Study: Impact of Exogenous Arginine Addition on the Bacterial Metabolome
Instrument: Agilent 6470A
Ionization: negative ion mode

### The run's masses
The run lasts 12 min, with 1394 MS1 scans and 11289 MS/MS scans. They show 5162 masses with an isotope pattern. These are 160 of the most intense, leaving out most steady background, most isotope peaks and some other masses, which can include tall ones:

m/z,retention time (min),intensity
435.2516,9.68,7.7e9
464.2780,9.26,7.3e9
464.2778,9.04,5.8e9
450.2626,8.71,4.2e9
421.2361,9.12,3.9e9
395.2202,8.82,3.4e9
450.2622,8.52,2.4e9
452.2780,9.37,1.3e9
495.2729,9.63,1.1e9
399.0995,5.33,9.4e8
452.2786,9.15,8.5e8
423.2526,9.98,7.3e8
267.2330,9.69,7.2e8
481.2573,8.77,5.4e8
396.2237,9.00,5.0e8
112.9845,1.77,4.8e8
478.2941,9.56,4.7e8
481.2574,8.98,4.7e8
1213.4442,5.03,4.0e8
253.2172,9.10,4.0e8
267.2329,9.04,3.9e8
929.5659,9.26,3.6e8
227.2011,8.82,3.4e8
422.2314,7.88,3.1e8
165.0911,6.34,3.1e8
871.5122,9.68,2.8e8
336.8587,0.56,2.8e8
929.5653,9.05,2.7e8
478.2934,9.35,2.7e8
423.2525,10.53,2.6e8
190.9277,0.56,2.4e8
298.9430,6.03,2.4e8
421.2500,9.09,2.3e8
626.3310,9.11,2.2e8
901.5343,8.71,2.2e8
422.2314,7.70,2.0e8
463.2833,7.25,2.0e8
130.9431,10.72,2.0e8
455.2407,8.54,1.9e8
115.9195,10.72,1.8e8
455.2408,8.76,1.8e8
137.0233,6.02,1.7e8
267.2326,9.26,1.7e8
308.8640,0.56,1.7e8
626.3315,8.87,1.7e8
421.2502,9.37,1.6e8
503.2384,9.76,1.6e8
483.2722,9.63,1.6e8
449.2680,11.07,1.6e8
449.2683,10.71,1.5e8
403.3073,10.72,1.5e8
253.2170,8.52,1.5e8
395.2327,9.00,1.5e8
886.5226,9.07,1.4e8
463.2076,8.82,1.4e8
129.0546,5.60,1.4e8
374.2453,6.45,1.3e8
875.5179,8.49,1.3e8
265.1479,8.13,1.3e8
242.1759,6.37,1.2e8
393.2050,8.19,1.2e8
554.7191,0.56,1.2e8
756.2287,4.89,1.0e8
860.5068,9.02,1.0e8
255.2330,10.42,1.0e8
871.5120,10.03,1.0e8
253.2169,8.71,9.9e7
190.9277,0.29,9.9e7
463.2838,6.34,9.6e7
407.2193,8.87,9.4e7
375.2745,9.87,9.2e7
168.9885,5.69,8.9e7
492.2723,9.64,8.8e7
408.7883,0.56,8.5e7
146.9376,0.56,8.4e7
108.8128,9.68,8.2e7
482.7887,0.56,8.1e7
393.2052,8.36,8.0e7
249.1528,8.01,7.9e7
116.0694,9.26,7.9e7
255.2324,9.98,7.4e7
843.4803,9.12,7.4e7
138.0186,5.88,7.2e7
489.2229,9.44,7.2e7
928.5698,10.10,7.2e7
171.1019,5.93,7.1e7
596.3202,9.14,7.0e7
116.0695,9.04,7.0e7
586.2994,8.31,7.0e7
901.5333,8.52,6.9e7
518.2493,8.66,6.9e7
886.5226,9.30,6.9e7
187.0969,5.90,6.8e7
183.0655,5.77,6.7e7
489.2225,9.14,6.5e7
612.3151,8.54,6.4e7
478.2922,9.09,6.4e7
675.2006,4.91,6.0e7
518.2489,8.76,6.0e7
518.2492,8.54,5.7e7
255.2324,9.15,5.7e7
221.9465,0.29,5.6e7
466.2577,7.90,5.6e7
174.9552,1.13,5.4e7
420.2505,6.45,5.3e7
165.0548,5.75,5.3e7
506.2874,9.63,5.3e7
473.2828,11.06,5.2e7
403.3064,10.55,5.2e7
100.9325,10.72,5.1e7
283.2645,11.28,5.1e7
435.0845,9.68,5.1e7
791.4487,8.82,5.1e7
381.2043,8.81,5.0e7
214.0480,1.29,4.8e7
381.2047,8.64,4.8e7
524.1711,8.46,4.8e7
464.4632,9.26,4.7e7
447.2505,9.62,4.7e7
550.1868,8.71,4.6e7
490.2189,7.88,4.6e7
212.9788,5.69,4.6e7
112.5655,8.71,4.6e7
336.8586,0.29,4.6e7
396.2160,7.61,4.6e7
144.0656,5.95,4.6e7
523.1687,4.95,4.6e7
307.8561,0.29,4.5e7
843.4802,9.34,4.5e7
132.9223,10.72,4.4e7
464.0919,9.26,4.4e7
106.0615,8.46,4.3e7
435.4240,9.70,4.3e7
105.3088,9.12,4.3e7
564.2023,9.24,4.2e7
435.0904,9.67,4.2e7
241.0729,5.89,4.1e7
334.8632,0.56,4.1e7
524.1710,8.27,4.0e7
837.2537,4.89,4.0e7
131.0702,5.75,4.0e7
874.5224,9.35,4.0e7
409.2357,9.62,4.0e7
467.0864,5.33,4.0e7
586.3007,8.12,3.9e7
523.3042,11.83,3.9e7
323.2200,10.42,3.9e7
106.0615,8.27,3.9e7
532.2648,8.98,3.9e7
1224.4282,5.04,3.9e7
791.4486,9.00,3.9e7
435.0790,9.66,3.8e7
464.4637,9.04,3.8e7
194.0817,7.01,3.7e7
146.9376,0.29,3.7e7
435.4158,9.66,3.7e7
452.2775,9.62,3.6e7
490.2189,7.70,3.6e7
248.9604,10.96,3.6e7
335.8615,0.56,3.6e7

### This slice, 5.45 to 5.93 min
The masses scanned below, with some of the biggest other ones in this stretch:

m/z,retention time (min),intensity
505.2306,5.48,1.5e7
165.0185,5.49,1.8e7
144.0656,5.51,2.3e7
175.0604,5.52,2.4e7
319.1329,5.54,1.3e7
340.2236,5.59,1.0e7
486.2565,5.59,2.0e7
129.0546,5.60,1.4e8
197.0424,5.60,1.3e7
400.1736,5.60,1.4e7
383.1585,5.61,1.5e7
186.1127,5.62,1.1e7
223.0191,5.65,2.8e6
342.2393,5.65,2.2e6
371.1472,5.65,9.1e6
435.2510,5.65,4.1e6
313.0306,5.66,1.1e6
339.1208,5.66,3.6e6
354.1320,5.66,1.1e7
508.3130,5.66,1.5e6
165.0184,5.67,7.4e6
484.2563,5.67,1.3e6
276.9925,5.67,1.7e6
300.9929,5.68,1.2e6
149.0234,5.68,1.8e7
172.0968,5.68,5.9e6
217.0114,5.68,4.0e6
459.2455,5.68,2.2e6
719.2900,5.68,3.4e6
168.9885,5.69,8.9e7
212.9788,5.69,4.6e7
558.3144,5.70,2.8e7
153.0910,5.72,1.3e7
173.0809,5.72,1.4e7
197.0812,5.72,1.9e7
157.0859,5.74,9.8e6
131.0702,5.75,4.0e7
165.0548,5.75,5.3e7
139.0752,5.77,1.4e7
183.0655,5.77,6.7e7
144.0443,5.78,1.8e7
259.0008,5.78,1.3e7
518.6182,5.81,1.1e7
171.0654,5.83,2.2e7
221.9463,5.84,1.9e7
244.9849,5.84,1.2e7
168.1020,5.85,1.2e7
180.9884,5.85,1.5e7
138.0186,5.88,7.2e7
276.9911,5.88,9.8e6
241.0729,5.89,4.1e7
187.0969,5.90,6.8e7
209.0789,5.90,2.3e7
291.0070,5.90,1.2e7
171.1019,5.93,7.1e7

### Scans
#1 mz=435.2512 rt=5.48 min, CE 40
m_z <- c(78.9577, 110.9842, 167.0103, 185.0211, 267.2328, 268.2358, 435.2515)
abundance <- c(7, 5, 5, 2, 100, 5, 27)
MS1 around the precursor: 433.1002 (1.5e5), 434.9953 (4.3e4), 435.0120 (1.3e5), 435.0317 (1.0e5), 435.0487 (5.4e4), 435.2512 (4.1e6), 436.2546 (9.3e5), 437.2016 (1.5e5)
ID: [M-H]- of LPA 18:1, C21H41O7P.
Fragment ions:
  435.2515 = C21H40O7P- (precursor)
  267.2328 = C17H31O2- loss of C4H9O5P
  167.0103 = C4H8O5P-
  110.9842 = CH4O4P-
  78.9577 = O3P-

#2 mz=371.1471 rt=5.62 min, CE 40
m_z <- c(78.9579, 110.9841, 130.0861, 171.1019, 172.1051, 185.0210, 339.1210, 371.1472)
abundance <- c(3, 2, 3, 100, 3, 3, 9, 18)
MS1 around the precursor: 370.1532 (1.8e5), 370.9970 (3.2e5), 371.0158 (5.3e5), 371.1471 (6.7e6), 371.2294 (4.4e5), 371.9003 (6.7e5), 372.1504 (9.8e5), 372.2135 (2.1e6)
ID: Tentative composition C14H28O9P-.
Fragment ions:
  371.1472 = C14H28O9P- (precursor)
  339.1210 = C13H24O8P- loss of CH4O
  171.1019 = C9H15O3-

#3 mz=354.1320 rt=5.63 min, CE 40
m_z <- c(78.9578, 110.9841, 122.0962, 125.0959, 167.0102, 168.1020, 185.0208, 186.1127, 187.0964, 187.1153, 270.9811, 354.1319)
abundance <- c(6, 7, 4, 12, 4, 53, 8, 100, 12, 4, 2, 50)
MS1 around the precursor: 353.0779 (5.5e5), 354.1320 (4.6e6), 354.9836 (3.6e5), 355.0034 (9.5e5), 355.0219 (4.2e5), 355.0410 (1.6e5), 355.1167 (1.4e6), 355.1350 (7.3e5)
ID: Likely formula C13H26NO8P ([M-H]-, ion C13H25NO8P-). Class: Glycerophospholipids.
Fragment ions:
  354.1319 = C13H25NO8P- (precursor)
  187.0964 = C9H15O4- loss of C4H10NO4P
  186.1127 = C9H16NO3- loss of C4H9O5P
  185.0208 = C4H10O6P- loss of C9H15NO2
  168.1020 = C9H14NO2- loss of C4H11O6P
  167.0102 = C4H8O5P- loss of C9H17NO3
  125.0959 = C8H13O-
  110.9841 = CH4O4P-
  78.9578 = O3P-

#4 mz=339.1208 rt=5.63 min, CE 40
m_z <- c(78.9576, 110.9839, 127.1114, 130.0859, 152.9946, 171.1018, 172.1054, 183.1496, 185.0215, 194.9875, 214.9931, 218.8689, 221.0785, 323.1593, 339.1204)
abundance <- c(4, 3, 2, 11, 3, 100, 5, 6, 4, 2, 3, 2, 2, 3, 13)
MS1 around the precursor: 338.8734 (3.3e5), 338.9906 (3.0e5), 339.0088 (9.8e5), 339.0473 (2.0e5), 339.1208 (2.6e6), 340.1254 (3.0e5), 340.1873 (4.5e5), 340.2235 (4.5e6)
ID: Tentative composition C13H24O8P-.
Fragment ions:
  339.1204 = C13H24O8P- (precursor)
  171.1018 = C9H15O3- loss of C4H9O5P
  78.9576 = O3P-

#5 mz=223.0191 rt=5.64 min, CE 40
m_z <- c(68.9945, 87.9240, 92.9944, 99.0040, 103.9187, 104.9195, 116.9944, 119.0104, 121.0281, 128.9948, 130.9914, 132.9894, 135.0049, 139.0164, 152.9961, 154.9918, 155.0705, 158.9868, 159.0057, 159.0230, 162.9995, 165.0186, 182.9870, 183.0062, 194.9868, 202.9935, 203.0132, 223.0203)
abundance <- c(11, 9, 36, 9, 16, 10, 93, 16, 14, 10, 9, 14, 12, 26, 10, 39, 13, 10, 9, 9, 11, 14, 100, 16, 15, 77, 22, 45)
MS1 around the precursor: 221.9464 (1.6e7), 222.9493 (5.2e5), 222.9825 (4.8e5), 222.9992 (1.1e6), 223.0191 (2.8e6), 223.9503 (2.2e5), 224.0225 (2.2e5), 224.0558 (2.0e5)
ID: Ion formula C6H5F6O2-; adduct and structure open.
Fragment ions:
  223.0203 = C6H5F6O2- (precursor)
  203.0132 = C6H4F5O2- loss of HF
  194.9868 = C4HF6O2- loss of C2H4
  182.9870 = C3HF6O2- loss of C3H4
  159.0230 = C5H4F5- loss of CHFO2
  159.0057 = C4H3F4O2- loss of C2H2F2
  158.9868 = C4F5O- loss of C2H5FO
  154.9918 = C5F5-
  152.9961 = C5HF4O-
  139.0164 = C5H3F4- loss of CH2F2O2
  135.0049 = C5H2F3O-
  130.9914 = C3F5- loss of C3H5FO2
  119.0104 = C5H2F3-
  116.9944 = C5F3-
  99.0040 = C5HF2-
  92.9944 = C3F3- loss of C3H5F3O2
  68.9945 = CF3- loss of C5H5F3O2

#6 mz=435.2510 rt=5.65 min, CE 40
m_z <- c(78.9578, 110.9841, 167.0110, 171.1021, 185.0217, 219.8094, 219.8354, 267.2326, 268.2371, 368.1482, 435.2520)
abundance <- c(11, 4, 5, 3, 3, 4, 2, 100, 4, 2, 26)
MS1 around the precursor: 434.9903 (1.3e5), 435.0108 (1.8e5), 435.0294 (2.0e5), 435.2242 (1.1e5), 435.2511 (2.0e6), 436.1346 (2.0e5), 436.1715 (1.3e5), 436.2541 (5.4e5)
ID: [M-H]- of LPA 18:1, C21H41O7P.
Fragment ions:
  435.2520 = C21H40O7P- (precursor)
  267.2326 = C17H31O2- loss of C4H9O5P
  167.0110 = C4H8O5P-
  110.9841 = CH4O4P-
  78.9578 = O3P-

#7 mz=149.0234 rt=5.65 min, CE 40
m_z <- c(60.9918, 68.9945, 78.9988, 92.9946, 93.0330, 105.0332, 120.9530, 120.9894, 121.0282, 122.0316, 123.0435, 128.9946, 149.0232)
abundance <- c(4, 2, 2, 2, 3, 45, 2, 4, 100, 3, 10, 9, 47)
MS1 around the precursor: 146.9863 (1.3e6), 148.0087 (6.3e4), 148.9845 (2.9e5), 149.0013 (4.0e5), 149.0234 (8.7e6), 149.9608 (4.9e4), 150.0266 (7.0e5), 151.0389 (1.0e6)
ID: Ion formula C8H5O3-; adduct and structure open.
Fragment ions:
  149.0232 = C8H5O3- (precursor)
  121.0282 = C7H5O2- loss of CO
  105.0332 = C7H5O- loss of CO2
  60.9918 = CHO3- loss of C7H4

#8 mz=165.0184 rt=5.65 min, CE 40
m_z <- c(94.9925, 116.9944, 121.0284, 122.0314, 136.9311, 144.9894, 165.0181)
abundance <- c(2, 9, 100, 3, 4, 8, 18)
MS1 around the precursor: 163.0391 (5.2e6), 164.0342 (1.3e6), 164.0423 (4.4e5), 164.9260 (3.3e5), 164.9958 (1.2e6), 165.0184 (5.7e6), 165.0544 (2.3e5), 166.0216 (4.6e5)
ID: Likely formula C8H6O4 ([M-H]-, ion C8H5O4-).
Fragment ions:
  165.0181 = C8H5O4- (precursor)
  121.0284 = C7H5O2- loss of CO2
Chance of each structure for C8H6O4 [M-H]-:
  Terephthalic acid, O=C(O)c1ccc(C(=O)O)cc1 (28%)
  not listed (72%)

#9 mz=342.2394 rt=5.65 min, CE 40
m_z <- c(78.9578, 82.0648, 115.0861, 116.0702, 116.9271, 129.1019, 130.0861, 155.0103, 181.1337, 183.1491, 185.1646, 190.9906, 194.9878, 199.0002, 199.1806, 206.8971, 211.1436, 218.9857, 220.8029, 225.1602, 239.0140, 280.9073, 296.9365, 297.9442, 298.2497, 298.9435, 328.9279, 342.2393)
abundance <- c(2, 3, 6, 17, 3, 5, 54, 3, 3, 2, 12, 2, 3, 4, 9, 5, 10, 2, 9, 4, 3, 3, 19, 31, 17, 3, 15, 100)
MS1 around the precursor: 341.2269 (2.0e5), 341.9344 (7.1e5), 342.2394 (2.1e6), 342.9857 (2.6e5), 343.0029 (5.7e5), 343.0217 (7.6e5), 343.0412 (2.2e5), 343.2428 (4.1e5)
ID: Likely formula C17H33N3O4 ([M-H]-, ion C17H32N3O4-).
Fragment ions:
  342.2393 = C17H32N3O4- (precursor)
  298.2497 = C16H32N3O2- loss of CO2
  225.1602 = C12H21N2O2- loss of C5H11NO2
  211.1436 = C11H19N2O2- loss of C6H13NO2
  199.1806 = C11H23N2O- loss of C6H9NO3
  185.1646 = C10H21N2O- loss of C7H11NO3
  181.1337 = C10H17N2O- loss of C7H15NO3
  130.0861 = C6H12NO2-
  129.1019 = C6H13N2O-
  116.0702 = C5H10NO2-
  115.0861 = C5H11N2O-
  82.0648 = C5H8N-

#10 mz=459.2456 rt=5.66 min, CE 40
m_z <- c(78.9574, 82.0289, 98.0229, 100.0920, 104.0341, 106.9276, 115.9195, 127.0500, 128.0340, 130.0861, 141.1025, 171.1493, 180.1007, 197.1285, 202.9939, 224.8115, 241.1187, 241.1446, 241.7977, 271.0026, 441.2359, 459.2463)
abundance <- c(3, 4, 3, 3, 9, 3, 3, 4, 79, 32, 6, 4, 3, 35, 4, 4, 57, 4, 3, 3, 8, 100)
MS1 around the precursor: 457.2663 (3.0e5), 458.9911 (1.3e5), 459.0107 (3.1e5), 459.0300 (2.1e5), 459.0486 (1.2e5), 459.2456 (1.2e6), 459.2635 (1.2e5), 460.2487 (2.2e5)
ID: Likely formula C20H36N4O8 ([M-H]-, ion C20H35N4O8-).
Fragment ions:
  459.2463 = C20H35N4O8- (precursor)
  441.2359 = C20H33N4O7- loss of H2O
  241.1187 = C11H17N2O4-
  202.9939 = C5H3N2O7-
  197.1285 = C10H17N2O2-
  171.1493 = C9H19N2O-
  141.1025 = C7H13N2O-
  130.0861 = C6H12NO2-
  128.0340 = C5H6NO3-
  127.0500 = C5H7N2O2-
  104.0341 = C3H6NO3-
  82.0289 = C4H4NO-

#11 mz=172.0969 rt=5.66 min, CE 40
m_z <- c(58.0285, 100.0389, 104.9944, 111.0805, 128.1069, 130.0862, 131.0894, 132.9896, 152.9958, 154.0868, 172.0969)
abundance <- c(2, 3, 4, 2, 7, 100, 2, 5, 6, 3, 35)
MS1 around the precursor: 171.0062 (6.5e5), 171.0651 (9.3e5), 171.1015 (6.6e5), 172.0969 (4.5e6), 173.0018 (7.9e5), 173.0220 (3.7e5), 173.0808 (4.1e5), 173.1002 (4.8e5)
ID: Tentatively N-acetyl-l-leucine, CC(=O)NC(CC(C)C)C(=O)O or a related isomer (C8H15NO3, [M-H]-). Class: Carboxylic acids and derivatives.
Fragment ions:
  172.0969 = C8H14NO3- (precursor)
  130.0862 = C6H12NO2- loss of C2H2O
  128.1069 = C7H14NO- loss of CO2

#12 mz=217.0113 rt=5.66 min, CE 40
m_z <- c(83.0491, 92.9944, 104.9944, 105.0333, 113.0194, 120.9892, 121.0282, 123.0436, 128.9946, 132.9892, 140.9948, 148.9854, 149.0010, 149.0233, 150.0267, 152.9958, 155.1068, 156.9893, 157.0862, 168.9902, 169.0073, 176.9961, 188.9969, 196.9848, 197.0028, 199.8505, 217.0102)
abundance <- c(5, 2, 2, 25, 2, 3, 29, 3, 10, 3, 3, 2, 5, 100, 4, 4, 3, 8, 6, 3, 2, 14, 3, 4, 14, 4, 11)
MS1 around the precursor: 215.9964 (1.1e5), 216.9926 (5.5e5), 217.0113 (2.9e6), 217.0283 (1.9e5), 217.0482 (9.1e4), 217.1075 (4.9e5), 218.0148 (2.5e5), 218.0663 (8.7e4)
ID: Tentative composition C9H6NaO5-. Another ion of the same compound would help confirm this.
Fragment ions:
  217.0102 = C9H6NaO5- (precursor)
  149.0233 = C8H5O3- loss of CHNaO2
  121.0282 = C7H5O2- loss of C2HNaO3
  105.0333 = C7H5O- loss of C2HNaO4

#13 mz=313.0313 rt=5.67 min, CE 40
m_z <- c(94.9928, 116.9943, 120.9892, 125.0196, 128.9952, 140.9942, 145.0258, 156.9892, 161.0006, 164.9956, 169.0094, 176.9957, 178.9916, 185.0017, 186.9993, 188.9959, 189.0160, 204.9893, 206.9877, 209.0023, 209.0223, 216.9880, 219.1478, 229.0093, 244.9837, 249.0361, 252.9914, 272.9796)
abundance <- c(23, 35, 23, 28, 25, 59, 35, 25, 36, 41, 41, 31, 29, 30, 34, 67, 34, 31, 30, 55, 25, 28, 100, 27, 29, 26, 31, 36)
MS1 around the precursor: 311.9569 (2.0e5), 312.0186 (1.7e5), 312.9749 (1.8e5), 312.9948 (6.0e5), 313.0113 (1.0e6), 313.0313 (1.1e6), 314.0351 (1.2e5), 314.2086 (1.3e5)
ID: Tentative composition C9H8F7O4-. Another ion of the same compound would help confirm this. The spectrum may be mixed.
Fragment ions:
  252.9914 = C6H3F6O4- loss of C3H5F
  244.9837 = C8F7O-
  216.9880 = C7F7-
  204.9893 = C6F7- loss of C3H8O4
  189.0160 = C5H5F4O3- loss of C4H3F3O
  186.9993 = C3H2F7O- loss of C6H6O3
  185.0017 = C6H2F5O- loss of C3H6F2O3
  176.9957 = C7HF4O-
  145.0258 = C7H4F3-
  125.0196 = C7H3F2-
  120.9892 = C4F3O- loss of C5H8F4O3
  116.9943 = C5F3-

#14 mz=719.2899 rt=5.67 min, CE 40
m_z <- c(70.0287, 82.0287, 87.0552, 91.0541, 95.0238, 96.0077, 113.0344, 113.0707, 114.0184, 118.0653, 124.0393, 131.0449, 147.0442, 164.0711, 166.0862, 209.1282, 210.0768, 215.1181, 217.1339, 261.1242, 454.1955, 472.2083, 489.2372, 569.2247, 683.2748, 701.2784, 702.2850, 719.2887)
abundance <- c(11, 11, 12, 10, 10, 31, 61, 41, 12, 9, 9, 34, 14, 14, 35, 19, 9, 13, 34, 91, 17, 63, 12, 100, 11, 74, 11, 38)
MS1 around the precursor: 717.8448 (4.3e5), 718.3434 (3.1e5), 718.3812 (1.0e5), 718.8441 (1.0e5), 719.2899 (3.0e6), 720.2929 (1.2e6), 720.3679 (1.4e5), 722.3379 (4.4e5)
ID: Mass differences fit H2O to 701.2784. No confident formula. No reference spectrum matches.

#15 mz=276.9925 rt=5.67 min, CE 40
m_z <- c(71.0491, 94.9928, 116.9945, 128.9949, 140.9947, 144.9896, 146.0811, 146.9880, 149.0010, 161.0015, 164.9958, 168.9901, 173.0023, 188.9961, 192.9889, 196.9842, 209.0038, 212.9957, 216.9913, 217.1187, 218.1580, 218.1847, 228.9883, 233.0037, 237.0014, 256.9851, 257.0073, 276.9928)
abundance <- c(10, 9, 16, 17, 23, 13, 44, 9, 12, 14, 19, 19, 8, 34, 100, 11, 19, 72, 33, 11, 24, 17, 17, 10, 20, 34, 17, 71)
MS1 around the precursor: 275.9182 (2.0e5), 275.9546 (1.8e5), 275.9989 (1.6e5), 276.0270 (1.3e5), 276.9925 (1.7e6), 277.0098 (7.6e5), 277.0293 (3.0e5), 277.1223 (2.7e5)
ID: Tentative composition C8H3F6O4-. Another ion of the same compound would help confirm this.
Fragment ions:
  276.9928 = C8H3F6O4- (precursor)
  256.9851 = C8H2F5O4- loss of HF
  233.0037 = C7H3F6O2- loss of CO2
  216.9913 = C6H2F5O3- loss of C2HFO
  212.9957 = C7H2F5O2- loss of CHFO2
  173.0023 = C5H2F5O- loss of C3HFO3
  168.9901 = C5HF4O2- loss of C3H2F2O2
  164.9958 = C6HF4O- loss of C2H2F2O3
  116.9945 = C5F3- loss of C3H3F3O4

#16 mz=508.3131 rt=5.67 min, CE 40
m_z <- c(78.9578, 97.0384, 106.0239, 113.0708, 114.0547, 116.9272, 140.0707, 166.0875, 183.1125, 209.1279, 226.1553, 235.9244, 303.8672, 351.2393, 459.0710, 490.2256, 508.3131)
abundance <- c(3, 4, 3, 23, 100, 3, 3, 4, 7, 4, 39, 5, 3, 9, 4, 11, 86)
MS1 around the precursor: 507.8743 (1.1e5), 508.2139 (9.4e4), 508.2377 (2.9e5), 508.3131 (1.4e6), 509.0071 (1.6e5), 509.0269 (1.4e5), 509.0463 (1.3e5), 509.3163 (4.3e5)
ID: Likely formula C25H43N5O6 ([M-H]-, ion C25H42N5O6-).
Fragment ions:
  508.3131 = C25H42N5O6- (precursor)
  351.2393 = C18H31N4O3- loss of C7H11NO3
  226.1553 = C11H20N3O2-
  209.1279 = C11H17N2O2-
  183.1125 = C9H15N2O2-
  114.0547 = C5H8NO2-
  113.0708 = C5H9N2O-

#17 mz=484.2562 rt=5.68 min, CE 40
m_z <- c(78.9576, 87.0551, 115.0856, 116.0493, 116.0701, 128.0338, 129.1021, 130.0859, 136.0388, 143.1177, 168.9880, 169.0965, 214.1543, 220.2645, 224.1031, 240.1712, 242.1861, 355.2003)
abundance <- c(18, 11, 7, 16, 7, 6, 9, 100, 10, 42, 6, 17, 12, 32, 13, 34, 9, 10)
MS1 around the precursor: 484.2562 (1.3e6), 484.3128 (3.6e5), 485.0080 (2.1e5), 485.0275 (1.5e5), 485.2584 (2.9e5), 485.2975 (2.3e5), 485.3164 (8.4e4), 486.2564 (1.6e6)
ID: No confident formula. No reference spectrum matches.

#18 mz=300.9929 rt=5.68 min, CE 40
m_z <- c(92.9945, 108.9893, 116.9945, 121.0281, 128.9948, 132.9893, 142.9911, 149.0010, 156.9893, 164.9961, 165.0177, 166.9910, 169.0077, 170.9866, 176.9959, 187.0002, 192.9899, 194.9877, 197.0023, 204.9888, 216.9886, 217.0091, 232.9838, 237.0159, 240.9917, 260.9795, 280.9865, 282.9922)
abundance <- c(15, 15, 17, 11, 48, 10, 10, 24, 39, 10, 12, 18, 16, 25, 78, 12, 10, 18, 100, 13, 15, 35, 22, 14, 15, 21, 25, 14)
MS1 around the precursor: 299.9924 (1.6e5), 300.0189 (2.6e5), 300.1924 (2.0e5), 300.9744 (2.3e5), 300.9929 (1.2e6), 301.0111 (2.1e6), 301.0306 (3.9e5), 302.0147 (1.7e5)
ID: Likely metal adduct ion. The spectrum may be mixed.

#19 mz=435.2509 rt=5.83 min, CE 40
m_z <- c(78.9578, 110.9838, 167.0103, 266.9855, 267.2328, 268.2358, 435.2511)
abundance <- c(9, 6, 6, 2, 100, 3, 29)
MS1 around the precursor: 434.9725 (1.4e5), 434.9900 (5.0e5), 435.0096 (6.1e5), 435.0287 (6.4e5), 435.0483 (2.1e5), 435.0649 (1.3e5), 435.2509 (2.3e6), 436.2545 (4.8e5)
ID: [M-H]- of LPA 18:1, C21H41O7P.
Fragment ions:
  435.2511 = C21H40O7P- (precursor)
  267.2328 = C17H31O2- loss of C4H9O5P
  167.0103 = C4H8O5P-
  110.9838 = CH4O4P-
  78.9578 = O3P-

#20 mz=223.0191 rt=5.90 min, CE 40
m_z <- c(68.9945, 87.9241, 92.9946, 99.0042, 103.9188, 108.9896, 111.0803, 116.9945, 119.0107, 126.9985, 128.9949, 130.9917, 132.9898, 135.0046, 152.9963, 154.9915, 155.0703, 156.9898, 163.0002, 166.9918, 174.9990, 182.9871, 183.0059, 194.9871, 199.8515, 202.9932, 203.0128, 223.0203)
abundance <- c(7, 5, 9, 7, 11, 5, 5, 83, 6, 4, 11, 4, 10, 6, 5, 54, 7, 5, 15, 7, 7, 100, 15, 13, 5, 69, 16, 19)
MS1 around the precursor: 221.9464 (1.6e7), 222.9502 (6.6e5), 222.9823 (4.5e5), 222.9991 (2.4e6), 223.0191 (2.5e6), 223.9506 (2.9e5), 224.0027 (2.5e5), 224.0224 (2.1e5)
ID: Ion formula C6H5F6O2-; adduct and structure open.
Fragment ions:
  223.0203 = C6H5F6O2- (precursor)
  203.0128 = C6H4F5O2- loss of HF
  194.9871 = C4HF6O2- loss of C2H4
  182.9871 = C3HF6O2- loss of C3H4
  174.9990 = C5HF6- loss of CH4O2
  154.9915 = C5F5-
  135.0046 = C5H2F3O-
  130.9917 = C3F5- loss of C3H5FO2
  119.0107 = C5H2F3-
  116.9945 = C5F3-
  108.9896 = C3F3O- loss of C3H5F3O
  99.0042 = C5HF2-
  92.9946 = C3F3- loss of C3H5F3O2
  68.9945 = CF3- loss of C5H5F3O2

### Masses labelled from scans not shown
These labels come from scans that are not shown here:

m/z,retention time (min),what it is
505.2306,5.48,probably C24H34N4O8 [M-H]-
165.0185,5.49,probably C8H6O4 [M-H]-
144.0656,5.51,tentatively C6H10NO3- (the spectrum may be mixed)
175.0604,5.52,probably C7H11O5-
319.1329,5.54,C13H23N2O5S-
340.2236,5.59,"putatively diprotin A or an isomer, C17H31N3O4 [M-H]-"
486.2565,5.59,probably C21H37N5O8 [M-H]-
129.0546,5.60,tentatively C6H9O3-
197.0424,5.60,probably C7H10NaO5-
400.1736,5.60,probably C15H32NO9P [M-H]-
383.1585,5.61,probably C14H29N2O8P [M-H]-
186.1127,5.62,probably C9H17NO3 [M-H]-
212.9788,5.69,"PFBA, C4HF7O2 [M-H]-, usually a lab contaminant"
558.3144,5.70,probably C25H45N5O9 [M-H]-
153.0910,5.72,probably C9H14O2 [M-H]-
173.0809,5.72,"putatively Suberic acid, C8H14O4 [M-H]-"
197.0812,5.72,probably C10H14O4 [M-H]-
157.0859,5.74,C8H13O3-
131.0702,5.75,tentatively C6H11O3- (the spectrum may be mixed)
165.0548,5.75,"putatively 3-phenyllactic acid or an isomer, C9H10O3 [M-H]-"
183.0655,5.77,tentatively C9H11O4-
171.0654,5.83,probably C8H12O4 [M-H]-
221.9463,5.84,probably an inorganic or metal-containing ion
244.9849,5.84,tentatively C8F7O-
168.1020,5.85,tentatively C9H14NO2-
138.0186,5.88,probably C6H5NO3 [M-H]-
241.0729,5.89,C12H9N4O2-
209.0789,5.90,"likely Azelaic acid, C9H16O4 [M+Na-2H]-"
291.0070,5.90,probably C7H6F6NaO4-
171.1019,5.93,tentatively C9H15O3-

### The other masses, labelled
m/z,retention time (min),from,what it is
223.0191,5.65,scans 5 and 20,C6H5F6O2-
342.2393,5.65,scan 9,probably C17H33N3O4 [M-H]-
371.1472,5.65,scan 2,tentatively C14H28O9P-
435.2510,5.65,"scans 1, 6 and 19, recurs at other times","LPA 18:1, C21H41O7P [M-H]- (perhaps background, or a peak's tail)"
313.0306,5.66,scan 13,tentatively C9H8F7O4- (the spectrum may be mixed)
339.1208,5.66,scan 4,tentatively C13H24O8P-
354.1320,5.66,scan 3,probably C13H26NO8P [M-H]-
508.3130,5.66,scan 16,probably C25H43N5O6 [M-H]-
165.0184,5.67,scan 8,probably C8H6O4 [M-H]-
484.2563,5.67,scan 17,unknown
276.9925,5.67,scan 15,tentatively C8H3F6O4-
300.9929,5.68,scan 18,probably a metal adduct ion
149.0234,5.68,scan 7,C8H5O3-
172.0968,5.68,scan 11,"tentatively N-acetyl-l-leucine or an isomer, C8H15NO3 [M-H]-"
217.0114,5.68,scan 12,tentatively C9H6NaO5-
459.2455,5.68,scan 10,probably C20H36N4O8 [M-H]-
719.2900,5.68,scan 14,unknown
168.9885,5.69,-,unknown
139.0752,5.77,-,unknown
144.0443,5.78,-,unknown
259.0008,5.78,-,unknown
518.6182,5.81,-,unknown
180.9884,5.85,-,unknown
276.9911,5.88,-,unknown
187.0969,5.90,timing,probably [M-H]- of the molecule that gives 209.0789 (likely Azelaic acid)

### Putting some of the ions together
- At 5.90 min, 2 masses probably come from one molecule, likely Azelaic acid (C9H16O4): 209.0789 [M+Na-2H]- and 187.0969 [M-H]-.